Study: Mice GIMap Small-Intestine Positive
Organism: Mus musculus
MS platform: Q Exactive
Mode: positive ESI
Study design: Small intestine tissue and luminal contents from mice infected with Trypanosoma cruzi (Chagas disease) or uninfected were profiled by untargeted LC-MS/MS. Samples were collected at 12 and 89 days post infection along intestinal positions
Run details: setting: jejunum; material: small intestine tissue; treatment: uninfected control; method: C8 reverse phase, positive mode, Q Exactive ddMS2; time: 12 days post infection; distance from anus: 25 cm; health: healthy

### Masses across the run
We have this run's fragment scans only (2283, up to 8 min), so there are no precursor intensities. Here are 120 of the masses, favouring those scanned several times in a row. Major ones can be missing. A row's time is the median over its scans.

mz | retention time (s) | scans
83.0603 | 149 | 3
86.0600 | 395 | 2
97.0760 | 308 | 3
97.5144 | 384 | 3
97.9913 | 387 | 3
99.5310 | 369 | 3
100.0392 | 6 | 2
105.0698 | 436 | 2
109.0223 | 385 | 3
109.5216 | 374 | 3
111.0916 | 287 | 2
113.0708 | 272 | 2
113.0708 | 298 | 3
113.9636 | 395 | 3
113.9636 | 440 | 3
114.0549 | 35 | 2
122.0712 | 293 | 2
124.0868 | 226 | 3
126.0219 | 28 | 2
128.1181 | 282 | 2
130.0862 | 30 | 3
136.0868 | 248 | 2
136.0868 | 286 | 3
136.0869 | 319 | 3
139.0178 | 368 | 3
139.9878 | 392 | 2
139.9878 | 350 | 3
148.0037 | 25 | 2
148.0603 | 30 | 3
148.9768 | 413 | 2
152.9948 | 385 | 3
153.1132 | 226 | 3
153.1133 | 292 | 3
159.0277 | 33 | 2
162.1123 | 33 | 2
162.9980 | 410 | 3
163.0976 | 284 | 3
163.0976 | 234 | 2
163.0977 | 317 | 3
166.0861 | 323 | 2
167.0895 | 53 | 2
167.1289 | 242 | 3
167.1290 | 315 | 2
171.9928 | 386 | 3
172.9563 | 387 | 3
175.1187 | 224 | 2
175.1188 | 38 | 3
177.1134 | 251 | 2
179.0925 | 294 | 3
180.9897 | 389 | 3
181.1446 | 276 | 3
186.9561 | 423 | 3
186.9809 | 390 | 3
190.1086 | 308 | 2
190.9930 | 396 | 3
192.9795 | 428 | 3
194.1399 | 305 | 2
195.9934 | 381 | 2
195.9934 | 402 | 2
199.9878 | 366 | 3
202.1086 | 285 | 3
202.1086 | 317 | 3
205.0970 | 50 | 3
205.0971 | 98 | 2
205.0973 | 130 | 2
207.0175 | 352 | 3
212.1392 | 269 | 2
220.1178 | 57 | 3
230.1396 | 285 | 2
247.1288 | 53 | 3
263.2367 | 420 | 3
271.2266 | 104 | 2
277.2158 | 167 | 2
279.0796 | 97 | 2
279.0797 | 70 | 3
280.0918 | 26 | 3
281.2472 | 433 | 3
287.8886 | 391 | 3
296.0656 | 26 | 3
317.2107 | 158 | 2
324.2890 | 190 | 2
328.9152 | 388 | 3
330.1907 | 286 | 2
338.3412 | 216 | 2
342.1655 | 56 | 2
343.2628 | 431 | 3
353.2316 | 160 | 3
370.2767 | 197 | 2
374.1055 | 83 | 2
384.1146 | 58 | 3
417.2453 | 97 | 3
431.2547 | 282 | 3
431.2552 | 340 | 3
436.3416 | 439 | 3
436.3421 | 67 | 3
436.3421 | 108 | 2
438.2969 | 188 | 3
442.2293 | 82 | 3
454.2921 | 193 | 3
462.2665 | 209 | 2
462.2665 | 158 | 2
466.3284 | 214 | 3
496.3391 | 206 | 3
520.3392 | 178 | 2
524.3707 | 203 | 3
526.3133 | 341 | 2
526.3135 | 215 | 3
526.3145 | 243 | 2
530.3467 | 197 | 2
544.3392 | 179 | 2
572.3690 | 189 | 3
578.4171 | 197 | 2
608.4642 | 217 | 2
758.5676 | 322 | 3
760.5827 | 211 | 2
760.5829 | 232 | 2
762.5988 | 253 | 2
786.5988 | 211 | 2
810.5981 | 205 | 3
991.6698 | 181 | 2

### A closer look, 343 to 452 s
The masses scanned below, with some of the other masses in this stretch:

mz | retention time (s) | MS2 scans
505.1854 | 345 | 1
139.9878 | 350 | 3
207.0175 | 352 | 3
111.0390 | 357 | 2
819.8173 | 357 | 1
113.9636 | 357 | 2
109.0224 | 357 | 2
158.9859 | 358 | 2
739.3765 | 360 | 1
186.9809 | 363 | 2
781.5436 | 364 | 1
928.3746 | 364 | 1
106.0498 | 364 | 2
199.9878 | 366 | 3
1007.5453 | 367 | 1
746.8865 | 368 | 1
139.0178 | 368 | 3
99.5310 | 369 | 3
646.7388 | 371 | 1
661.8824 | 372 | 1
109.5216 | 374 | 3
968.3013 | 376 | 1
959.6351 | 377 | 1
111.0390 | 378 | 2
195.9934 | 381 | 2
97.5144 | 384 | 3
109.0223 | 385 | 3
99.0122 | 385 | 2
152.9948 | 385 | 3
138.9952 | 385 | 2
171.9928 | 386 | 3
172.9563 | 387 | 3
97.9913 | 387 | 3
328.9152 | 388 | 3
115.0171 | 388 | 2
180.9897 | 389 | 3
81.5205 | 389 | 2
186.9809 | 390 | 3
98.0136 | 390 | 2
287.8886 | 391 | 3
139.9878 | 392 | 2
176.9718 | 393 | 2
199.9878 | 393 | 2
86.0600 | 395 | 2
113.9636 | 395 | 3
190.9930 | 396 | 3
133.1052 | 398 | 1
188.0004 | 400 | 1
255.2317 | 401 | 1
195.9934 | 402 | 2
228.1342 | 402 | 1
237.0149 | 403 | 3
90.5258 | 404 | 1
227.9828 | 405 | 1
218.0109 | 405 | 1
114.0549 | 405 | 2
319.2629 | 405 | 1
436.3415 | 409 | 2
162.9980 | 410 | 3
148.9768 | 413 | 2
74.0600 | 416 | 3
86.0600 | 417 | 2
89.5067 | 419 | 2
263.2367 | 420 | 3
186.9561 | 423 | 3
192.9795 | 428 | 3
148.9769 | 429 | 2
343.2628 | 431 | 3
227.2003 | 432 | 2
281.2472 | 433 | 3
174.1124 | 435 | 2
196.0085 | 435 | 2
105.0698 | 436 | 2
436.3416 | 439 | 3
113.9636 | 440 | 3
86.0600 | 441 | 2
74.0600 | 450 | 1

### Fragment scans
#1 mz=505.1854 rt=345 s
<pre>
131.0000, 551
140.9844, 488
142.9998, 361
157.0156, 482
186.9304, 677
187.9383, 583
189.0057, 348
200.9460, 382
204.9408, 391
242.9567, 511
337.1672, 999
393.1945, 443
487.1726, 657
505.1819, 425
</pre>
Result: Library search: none. Formula: undetermined.

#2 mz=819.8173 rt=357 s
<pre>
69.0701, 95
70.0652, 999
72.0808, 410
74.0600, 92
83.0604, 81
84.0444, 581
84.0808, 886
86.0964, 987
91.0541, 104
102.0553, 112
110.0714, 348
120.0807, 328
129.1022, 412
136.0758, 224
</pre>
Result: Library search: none. Formula: undetermined. Small ions: 136.0758 C8H10NO+, 129.1022 C6H13N2O+, 120.0807 C8H10N+, 110.0714 C5H8N3+, 102.0553 C4H8NO2+, 91.0541 C7H7+, 86.0964 C5H12N+, 84.0808 C5H10N+, 84.0444 C4H6NO+, 83.0604 C4H7N2+, 74.0600 C3H8NO+, 72.0808 C4H10N+, 70.0652 C4H8N+, 69.0701 C5H9+. Possible markers: 136.0758 (tyrosine immonium), 120.0807 (phenylalanine immonium), 110.0714 (histidine immonium).

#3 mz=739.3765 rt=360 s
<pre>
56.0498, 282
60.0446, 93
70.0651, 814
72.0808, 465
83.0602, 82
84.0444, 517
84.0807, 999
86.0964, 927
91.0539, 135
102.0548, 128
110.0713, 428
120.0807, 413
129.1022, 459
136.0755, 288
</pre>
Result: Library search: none. Formula: undetermined. Small ions: 136.0755 C8H10NO+, 129.1022 C6H13N2O+, 120.0807 C8H10N+, 110.0713 C5H8N3+, 102.0548 C4H8NO2+, 91.0539 C7H7+, 86.0964 C5H12N+, 84.0807 C5H10N+, 84.0444 C4H6NO+, 83.0602 C4H7N2+, 72.0808 C4H10N+, 70.0651 C4H8N+, 60.0446 C2H6NO+, 56.0498 C3H6N+. Possible markers: 136.0755 (tyrosine immonium), 120.0807 (phenylalanine immonium), 110.0713 (histidine immonium).

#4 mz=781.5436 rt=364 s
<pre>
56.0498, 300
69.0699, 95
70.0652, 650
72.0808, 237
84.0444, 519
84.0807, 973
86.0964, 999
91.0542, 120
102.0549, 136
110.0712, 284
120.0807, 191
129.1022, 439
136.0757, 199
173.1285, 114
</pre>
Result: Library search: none. Formula: undetermined. Small ions: 173.1285 C8H17N2O2+, 136.0757 C8H10NO+, 129.1022 C6H13N2O+, 120.0807 C8H10N+, 110.0712 C5H8N3+, 102.0549 C4H8NO2+, 91.0542 C7H7+, 86.0964 C5H12N+, 84.0807 C5H10N+, 84.0444 C4H6NO+, 72.0808 C4H10N+, 70.0652 C4H8N+, 69.0699 C5H9+, 56.0498 C3H6N+. Possible markers: 136.0757 (tyrosine immonium), 120.0807 (phenylalanine immonium), 110.0712 (histidine immonium).

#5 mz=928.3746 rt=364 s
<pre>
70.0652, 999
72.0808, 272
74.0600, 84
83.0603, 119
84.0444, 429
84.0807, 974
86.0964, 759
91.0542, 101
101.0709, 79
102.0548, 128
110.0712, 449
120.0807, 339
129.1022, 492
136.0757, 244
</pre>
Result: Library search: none. Formula: undetermined. Small ions: 136.0757 C8H10NO+, 129.1022 C6H13N2O+, 120.0807 C8H10N+, 110.0712 C5H8N3+, 102.0548 C4H8NO2+, 101.0709 C4H9N2O+, 91.0542 C7H7+, 86.0964 C5H12N+, 84.0807 C5H10N+, 84.0444 C4H6NO+, 83.0603 C4H7N2+, 74.0600 C3H8NO+, 72.0808 C4H10N+, 70.0652 C4H8N+. Possible markers: 136.0757 (tyrosine immonium), 120.0807 (phenylalanine immonium), 110.0712 (histidine immonium).

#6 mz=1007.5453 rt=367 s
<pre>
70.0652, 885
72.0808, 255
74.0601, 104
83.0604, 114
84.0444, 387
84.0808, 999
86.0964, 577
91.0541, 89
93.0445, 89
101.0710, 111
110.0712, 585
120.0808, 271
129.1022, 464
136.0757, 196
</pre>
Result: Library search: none. Formula: undetermined. Small ions: 136.0757 C8H10NO+, 129.1022 C6H13N2O+, 120.0808 C8H10N+, 110.0712 C5H8N3+, 101.0710 C4H9N2O+, 93.0445 C5H5N2+, 91.0541 C7H7+, 86.0964 C5H12N+, 84.0808 C5H10N+, 84.0444 C4H6NO+, 83.0604 C4H7N2+, 74.0601 C3H8NO+, 72.0808 C4H10N+, 70.0652 C4H8N+. Possible markers: 136.0757 (tyrosine immonium), 120.0808 (phenylalanine immonium), 110.0712 (histidine immonium).

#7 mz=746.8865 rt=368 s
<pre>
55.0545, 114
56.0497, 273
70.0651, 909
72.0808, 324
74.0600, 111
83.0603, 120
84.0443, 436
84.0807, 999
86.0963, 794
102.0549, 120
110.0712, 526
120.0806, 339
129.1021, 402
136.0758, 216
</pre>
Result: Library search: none. Formula: undetermined. Small ions: 136.0758 C8H10NO+, 129.1021 C6H13N2O+, 120.0806 C8H10N+, 110.0712 C5H8N3+, 102.0549 C4H8NO2+, 86.0963 C5H12N+, 84.0807 C5H10N+, 84.0443 C4H6NO+, 83.0603 C4H7N2+, 74.0600 C3H8NO+, 72.0808 C4H10N+, 70.0651 C4H8N+, 56.0497 C3H6N+, 55.0545 C4H7+. Possible markers: 136.0758 (tyrosine immonium), 120.0806 (phenylalanine immonium), 110.0712 (histidine immonium).

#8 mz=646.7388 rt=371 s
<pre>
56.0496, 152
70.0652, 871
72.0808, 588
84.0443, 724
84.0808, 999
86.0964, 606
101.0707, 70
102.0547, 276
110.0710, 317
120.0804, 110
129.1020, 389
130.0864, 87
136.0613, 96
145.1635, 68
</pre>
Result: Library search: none. Formula: undetermined. Small ions: 136.0613 C5H6N5+, 130.0864 C6H12NO2+, 129.1020 C6H13N2O+, 120.0804 C8H10N+, 110.0710 C5H8N3+, 102.0547 C4H8NO2+, 101.0707 C4H9N2O+, 86.0964 C5H12N+, 84.0808 C5H10N+, 84.0443 C4H6NO+, 72.0808 C4H10N+, 70.0652 C4H8N+, 56.0496 C3H6N+. Possible markers: 110.0710 (histidine immonium), 86.0964 (leucine or isoleucine immonium), 84.0808 (lysine or pipecolate immonium).

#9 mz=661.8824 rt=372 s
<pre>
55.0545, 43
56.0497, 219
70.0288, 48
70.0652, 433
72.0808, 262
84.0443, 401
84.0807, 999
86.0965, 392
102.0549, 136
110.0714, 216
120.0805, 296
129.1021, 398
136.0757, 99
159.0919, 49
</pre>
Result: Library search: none. Formula: undetermined. Small ions: 136.0757 C8H10NO+, 129.1021 C6H13N2O+, 120.0805 C8H10N+, 110.0714 C5H8N3+, 102.0549 C4H8NO2+, 86.0965 C5H12N+, 84.0807 C5H10N+, 84.0443 C4H6NO+, 72.0808 C4H10N+, 70.0652 C4H8N+, 56.0497 C3H6N+. Possible markers: 120.0805 (phenylalanine immonium), 110.0714 (histidine immonium), 86.0965 (leucine or isoleucine immonium).

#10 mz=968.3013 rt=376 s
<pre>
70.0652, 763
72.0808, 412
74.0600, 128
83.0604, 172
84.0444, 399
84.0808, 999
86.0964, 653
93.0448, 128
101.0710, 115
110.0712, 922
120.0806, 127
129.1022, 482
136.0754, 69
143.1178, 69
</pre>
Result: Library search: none. Formula: undetermined. Small ions: 143.1178 C7H15N2O+, 136.0754 C8H10NO+, 129.1022 C6H13N2O+, 120.0806 C8H10N+, 110.0712 C5H8N3+, 101.0710 C4H9N2O+, 93.0448 C5H5N2+, 86.0964 C5H12N+, 84.0808 C5H10N+, 84.0444 C4H6NO+, 83.0604 C4H7N2+, 74.0600 C3H8NO+, 72.0808 C4H10N+, 70.0652 C4H8N+. Possible markers: 110.0712 (histidine immonium), 86.0964 (leucine or isoleucine immonium), 84.0808 (lysine or pipecolate immonium).

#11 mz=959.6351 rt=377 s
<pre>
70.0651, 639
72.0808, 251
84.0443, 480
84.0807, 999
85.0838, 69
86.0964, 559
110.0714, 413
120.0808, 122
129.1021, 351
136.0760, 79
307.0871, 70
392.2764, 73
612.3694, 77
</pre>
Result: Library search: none. Formula: undetermined. Small ions: 136.0760 C8H10NO+, 129.1021 C6H13N2O+, 120.0808 C8H10N+, 110.0714 C5H8N3+, 86.0964 C5H12N+, 84.0807 C5H10N+, 84.0443 C4H6NO+, 72.0808 C4H10N+, 70.0651 C4H8N+. Possible markers: 110.0714 (histidine immonium), 86.0964 (leucine or isoleucine immonium), 84.0807 (lysine or pipecolate immonium).

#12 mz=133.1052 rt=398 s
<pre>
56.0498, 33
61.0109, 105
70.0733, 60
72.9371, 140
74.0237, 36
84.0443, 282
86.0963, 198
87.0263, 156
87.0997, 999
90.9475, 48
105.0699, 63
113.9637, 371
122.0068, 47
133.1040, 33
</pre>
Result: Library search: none. Formula: undetermined. Precursor loses CH2O2 to 87.0997.

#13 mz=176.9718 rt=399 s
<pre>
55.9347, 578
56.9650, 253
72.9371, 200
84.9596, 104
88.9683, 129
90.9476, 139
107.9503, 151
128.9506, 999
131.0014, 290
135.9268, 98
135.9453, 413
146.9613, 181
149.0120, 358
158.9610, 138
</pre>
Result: Likely inorganic or metal-containing ion.

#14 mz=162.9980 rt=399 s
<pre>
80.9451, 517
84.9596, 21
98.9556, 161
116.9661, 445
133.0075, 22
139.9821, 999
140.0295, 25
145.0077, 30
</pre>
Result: Likely inorganic or metal-containing ion.

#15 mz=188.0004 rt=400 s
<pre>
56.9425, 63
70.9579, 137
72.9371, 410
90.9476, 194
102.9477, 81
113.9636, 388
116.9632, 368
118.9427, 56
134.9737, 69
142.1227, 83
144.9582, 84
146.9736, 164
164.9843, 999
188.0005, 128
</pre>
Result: Likely inorganic or metal-containing ion.

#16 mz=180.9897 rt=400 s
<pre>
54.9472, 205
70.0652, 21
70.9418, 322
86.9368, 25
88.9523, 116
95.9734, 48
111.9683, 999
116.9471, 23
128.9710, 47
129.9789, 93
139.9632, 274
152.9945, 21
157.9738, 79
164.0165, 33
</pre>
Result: Likely inorganic or metal-containing ion.

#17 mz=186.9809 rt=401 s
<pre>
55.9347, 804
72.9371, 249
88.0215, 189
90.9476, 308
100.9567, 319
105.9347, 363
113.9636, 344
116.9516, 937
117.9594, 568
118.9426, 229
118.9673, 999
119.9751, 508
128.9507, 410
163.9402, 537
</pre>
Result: Likely inorganic or metal-containing ion.

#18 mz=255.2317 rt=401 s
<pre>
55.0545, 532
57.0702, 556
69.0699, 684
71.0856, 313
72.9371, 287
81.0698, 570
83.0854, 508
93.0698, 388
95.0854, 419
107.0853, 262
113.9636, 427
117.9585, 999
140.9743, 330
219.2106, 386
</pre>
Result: Ion formula C16H31O2+; adduct and structure open. Class: Fatty Acyls.
Fragment ions:
55.0545 = C4H7+
57.0702 = C4H9+
69.0699 = C5H9+
71.0856 = C5H11+
81.0698 = C6H9+
83.0854 = C6H11+
93.0698 = C7H9+
95.0854 = C7H11+
107.0853 = C8H11+
219.2106 = C16H27+ loss of 2 H2O

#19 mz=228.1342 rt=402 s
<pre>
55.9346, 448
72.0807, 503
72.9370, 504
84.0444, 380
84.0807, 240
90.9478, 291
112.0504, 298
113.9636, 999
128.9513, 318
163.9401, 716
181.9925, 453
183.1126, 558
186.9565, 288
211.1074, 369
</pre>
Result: Ion formula C10H18N3O3+; adduct and structure open. This scan alone may not settle the call.

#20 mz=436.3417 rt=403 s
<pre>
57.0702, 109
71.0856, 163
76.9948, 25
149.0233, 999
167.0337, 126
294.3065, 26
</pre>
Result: Likely formula C26H42O4 ([M+NH4]+, ion C26H46NO4+). Class: Benzene and substituted derivatives.
Possible structures for C26H42O4 [M+NH4]+ (probability):
11% Dinonyl phthalate, CCCCCCCCCOC(=O)c1ccccc1C(=O)OCCCCCCCCC
5% Octyl decyl phthalate, CCCCCCCCCCOC(=O)c1ccccc1C(=O)OCCCCCCCC
4% 1-O-heptyl 2-O-undecyl benzene-1,2-dicarboxylate, CCCCCCCCCCCOC(=O)c1ccccc1C(=O)OCCCCCCC
3% bis(2-ethylheptyl) benzene-1,2-dicarboxylate, CCCCCC(CC)COC(=O)c1ccccc1C(=O)OCC(CC)CCCCC
77% not listed
Fragment ions:
57.0702 = C4H9+
71.0856 = C5H11+
149.0233 = C8H5O3+
167.0337 = C8H7O4+

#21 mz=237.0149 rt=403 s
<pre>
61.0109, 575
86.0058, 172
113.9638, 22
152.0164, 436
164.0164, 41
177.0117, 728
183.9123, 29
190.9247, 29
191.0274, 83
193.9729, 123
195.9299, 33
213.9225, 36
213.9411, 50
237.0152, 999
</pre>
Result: Tentatively 2-(4,5-dihydro-1,3-thiazol-2-yl)-1,3-benzothiazol-6-ol, Oc1ccc2nc(C3=NCCS3)sc2c1 (C10H8N2OS2, [M+H]+). Class: Benzothiazoles.
Possible structures for C10H8N2OS2 [M+H]+ (probability):
51% 2-(4,5-dihydro-1,3-thiazol-2-yl)-1,3-benzothiazol-6-ol, Oc1ccc2nc(C3=NCCS3)sc2c1
4% 2-(4,5-dihydro-1,3-thiazol-2-yl)-1,2-benzothiazol-3-one, O=c1c2ccccc2sn1C1=NCCS1
4% 2-(4,5-dihydro-1,3-thiazol-2-yl)-1,3-benzothiazol-4-ol, Oc1cccc2sc(C3=NCCS3)nc12
41% not listed
Fragment ions:
61.0109 = C2H5S+
86.0058 = C3H4NS+
152.0164 = C7H6NOS+ loss of C3H3NS
164.0164 = C8H6NOS+ loss of C2H3NS
177.0117 = C8H5N2OS+ loss of C2H4S
191.0274 = C9H7N2OS+ loss of CH2S
237.0152 = C10H9N2OS2+ precursor

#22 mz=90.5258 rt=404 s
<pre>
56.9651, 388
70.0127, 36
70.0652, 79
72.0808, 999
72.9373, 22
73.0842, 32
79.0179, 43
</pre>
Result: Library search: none. Formula: undetermined.

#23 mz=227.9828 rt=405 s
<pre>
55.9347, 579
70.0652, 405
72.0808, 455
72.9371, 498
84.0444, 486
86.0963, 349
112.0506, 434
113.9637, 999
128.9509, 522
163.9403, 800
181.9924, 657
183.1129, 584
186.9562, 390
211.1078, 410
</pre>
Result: Likely inorganic or metal-containing ion.

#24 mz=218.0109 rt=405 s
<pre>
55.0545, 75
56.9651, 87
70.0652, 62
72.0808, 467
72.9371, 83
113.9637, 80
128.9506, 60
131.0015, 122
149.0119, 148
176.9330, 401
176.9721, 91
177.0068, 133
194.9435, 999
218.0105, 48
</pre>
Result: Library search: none. Formula: undetermined. Small ions: 55.0545 C4H7+.

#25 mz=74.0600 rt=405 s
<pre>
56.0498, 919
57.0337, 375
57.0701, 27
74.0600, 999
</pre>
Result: Tentatively Aminoacetone, CC(=O)CN (C3H7NO, [M+H]+).
Possible structures for C3H7NO [M+H]+ (probability):
52% Aminoacetone, CC(=O)CN
48% not listed
Fragment ions:
56.0498 = C3H6N+ loss of H2O
57.0337 = C3H5O+ loss of NH3
74.0600 = C3H8NO+ precursor

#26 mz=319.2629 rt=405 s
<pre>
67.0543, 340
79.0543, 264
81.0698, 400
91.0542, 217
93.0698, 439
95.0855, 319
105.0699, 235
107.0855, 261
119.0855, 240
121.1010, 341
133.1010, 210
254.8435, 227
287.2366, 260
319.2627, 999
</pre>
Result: A weak lead: FA 20:3;O methyl ester, C21H36O3, [M+H-H2O]+.
Fragment ions:
67.0543 = C5H7+
79.0543 = C6H7+
81.0698 = C6H9+
91.0542 = C7H7+
93.0698 = C7H9+
95.0855 = C7H11+
105.0699 = C8H9+
107.0855 = C8H11+
119.0855 = C9H11+
121.1010 = C9H13+
133.1010 = C10H13+
287.2366 = C20H31O+ loss of CH4O
319.2627 = C21H35O2+ precursor

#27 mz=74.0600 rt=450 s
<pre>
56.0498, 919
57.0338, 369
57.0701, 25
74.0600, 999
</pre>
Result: Tentatively Aminoacetone, CC(=O)CN (C3H7NO, [M+H]+).
Possible structures for C3H7NO [M+H]+ (probability):
52% Aminoacetone, CC(=O)CN
48% not listed
Fragment ions:
56.0498 = C3H6N+ loss of H2O
57.0338 = C3H5O+ loss of NH3
74.0600 = C3H8NO+ precursor

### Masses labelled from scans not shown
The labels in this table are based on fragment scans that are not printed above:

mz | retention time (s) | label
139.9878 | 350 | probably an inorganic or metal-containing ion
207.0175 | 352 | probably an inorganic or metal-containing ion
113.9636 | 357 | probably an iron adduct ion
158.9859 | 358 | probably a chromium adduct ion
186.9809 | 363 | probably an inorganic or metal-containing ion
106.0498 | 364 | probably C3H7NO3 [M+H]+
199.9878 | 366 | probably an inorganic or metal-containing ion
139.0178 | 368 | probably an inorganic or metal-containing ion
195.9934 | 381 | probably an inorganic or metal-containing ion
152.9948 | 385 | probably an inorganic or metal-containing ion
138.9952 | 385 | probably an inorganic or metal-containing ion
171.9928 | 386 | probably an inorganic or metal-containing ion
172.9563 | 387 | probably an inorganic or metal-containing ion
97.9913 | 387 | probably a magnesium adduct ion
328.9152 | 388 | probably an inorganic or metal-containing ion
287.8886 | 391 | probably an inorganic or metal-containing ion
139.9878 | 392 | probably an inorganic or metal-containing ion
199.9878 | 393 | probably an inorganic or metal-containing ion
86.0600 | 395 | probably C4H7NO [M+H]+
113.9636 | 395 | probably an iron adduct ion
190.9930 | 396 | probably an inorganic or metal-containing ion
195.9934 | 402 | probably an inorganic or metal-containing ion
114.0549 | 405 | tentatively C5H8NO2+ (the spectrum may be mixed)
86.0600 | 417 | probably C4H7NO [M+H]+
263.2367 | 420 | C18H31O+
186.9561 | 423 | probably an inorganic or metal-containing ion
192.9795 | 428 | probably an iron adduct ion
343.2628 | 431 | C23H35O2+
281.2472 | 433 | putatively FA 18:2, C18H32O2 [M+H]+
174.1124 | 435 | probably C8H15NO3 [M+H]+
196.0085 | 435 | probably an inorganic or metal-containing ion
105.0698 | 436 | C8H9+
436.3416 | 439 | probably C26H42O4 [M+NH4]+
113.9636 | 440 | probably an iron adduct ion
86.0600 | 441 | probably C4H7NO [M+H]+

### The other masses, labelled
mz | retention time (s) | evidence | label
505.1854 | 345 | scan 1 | unassigned
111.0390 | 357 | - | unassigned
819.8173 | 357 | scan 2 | unassigned
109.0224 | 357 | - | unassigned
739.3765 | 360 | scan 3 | unassigned
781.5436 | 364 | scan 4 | unassigned
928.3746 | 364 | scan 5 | unassigned
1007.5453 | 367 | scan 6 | unassigned
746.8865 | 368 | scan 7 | unassigned
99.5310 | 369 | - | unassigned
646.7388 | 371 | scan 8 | unassigned
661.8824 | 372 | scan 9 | unassigned
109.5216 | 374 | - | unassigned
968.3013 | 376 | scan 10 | unassigned
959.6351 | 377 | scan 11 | unassigned
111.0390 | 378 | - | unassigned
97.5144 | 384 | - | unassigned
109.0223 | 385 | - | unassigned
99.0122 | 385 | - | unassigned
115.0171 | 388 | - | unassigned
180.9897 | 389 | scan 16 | probably an inorganic or metal-containing ion
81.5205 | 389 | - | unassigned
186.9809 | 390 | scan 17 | probably an inorganic or metal-containing ion
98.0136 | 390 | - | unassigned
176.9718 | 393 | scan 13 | probably an inorganic or metal-containing ion
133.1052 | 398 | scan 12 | unassigned
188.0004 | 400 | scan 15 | probably an inorganic or metal-containing ion
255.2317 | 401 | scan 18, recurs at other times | C16H31O2+ (perhaps background, or a peak's tail)
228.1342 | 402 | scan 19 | probably C10H18N3O3+
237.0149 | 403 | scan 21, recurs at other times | tentatively 2-(4,5-dihydro-1,3-thiazol-2-yl)-1,3-benzothiazol-6-ol, C10H8N2OS2 [M+H]+ (perhaps background, or a peak's tail)
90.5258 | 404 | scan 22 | unassigned
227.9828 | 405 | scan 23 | probably an inorganic or metal-containing ion
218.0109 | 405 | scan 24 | unassigned
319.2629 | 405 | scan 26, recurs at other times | tentatively FA 20:3;O methyl ester, C21H36O3 [M+H-H2O]+ (perhaps background, or a peak's tail)
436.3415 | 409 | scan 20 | probably C26H42O4 [M+NH4]+
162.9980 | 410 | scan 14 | probably an inorganic or metal-containing ion
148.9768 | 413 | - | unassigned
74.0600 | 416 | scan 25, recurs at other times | tentatively Aminoacetone, C3H7NO [M+H]+ (perhaps background, or a peak's tail)
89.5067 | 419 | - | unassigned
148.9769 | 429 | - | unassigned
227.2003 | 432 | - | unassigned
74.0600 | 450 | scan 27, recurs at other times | tentatively Aminoacetone, C3H7NO [M+H]+ (perhaps background, or a peak's tail)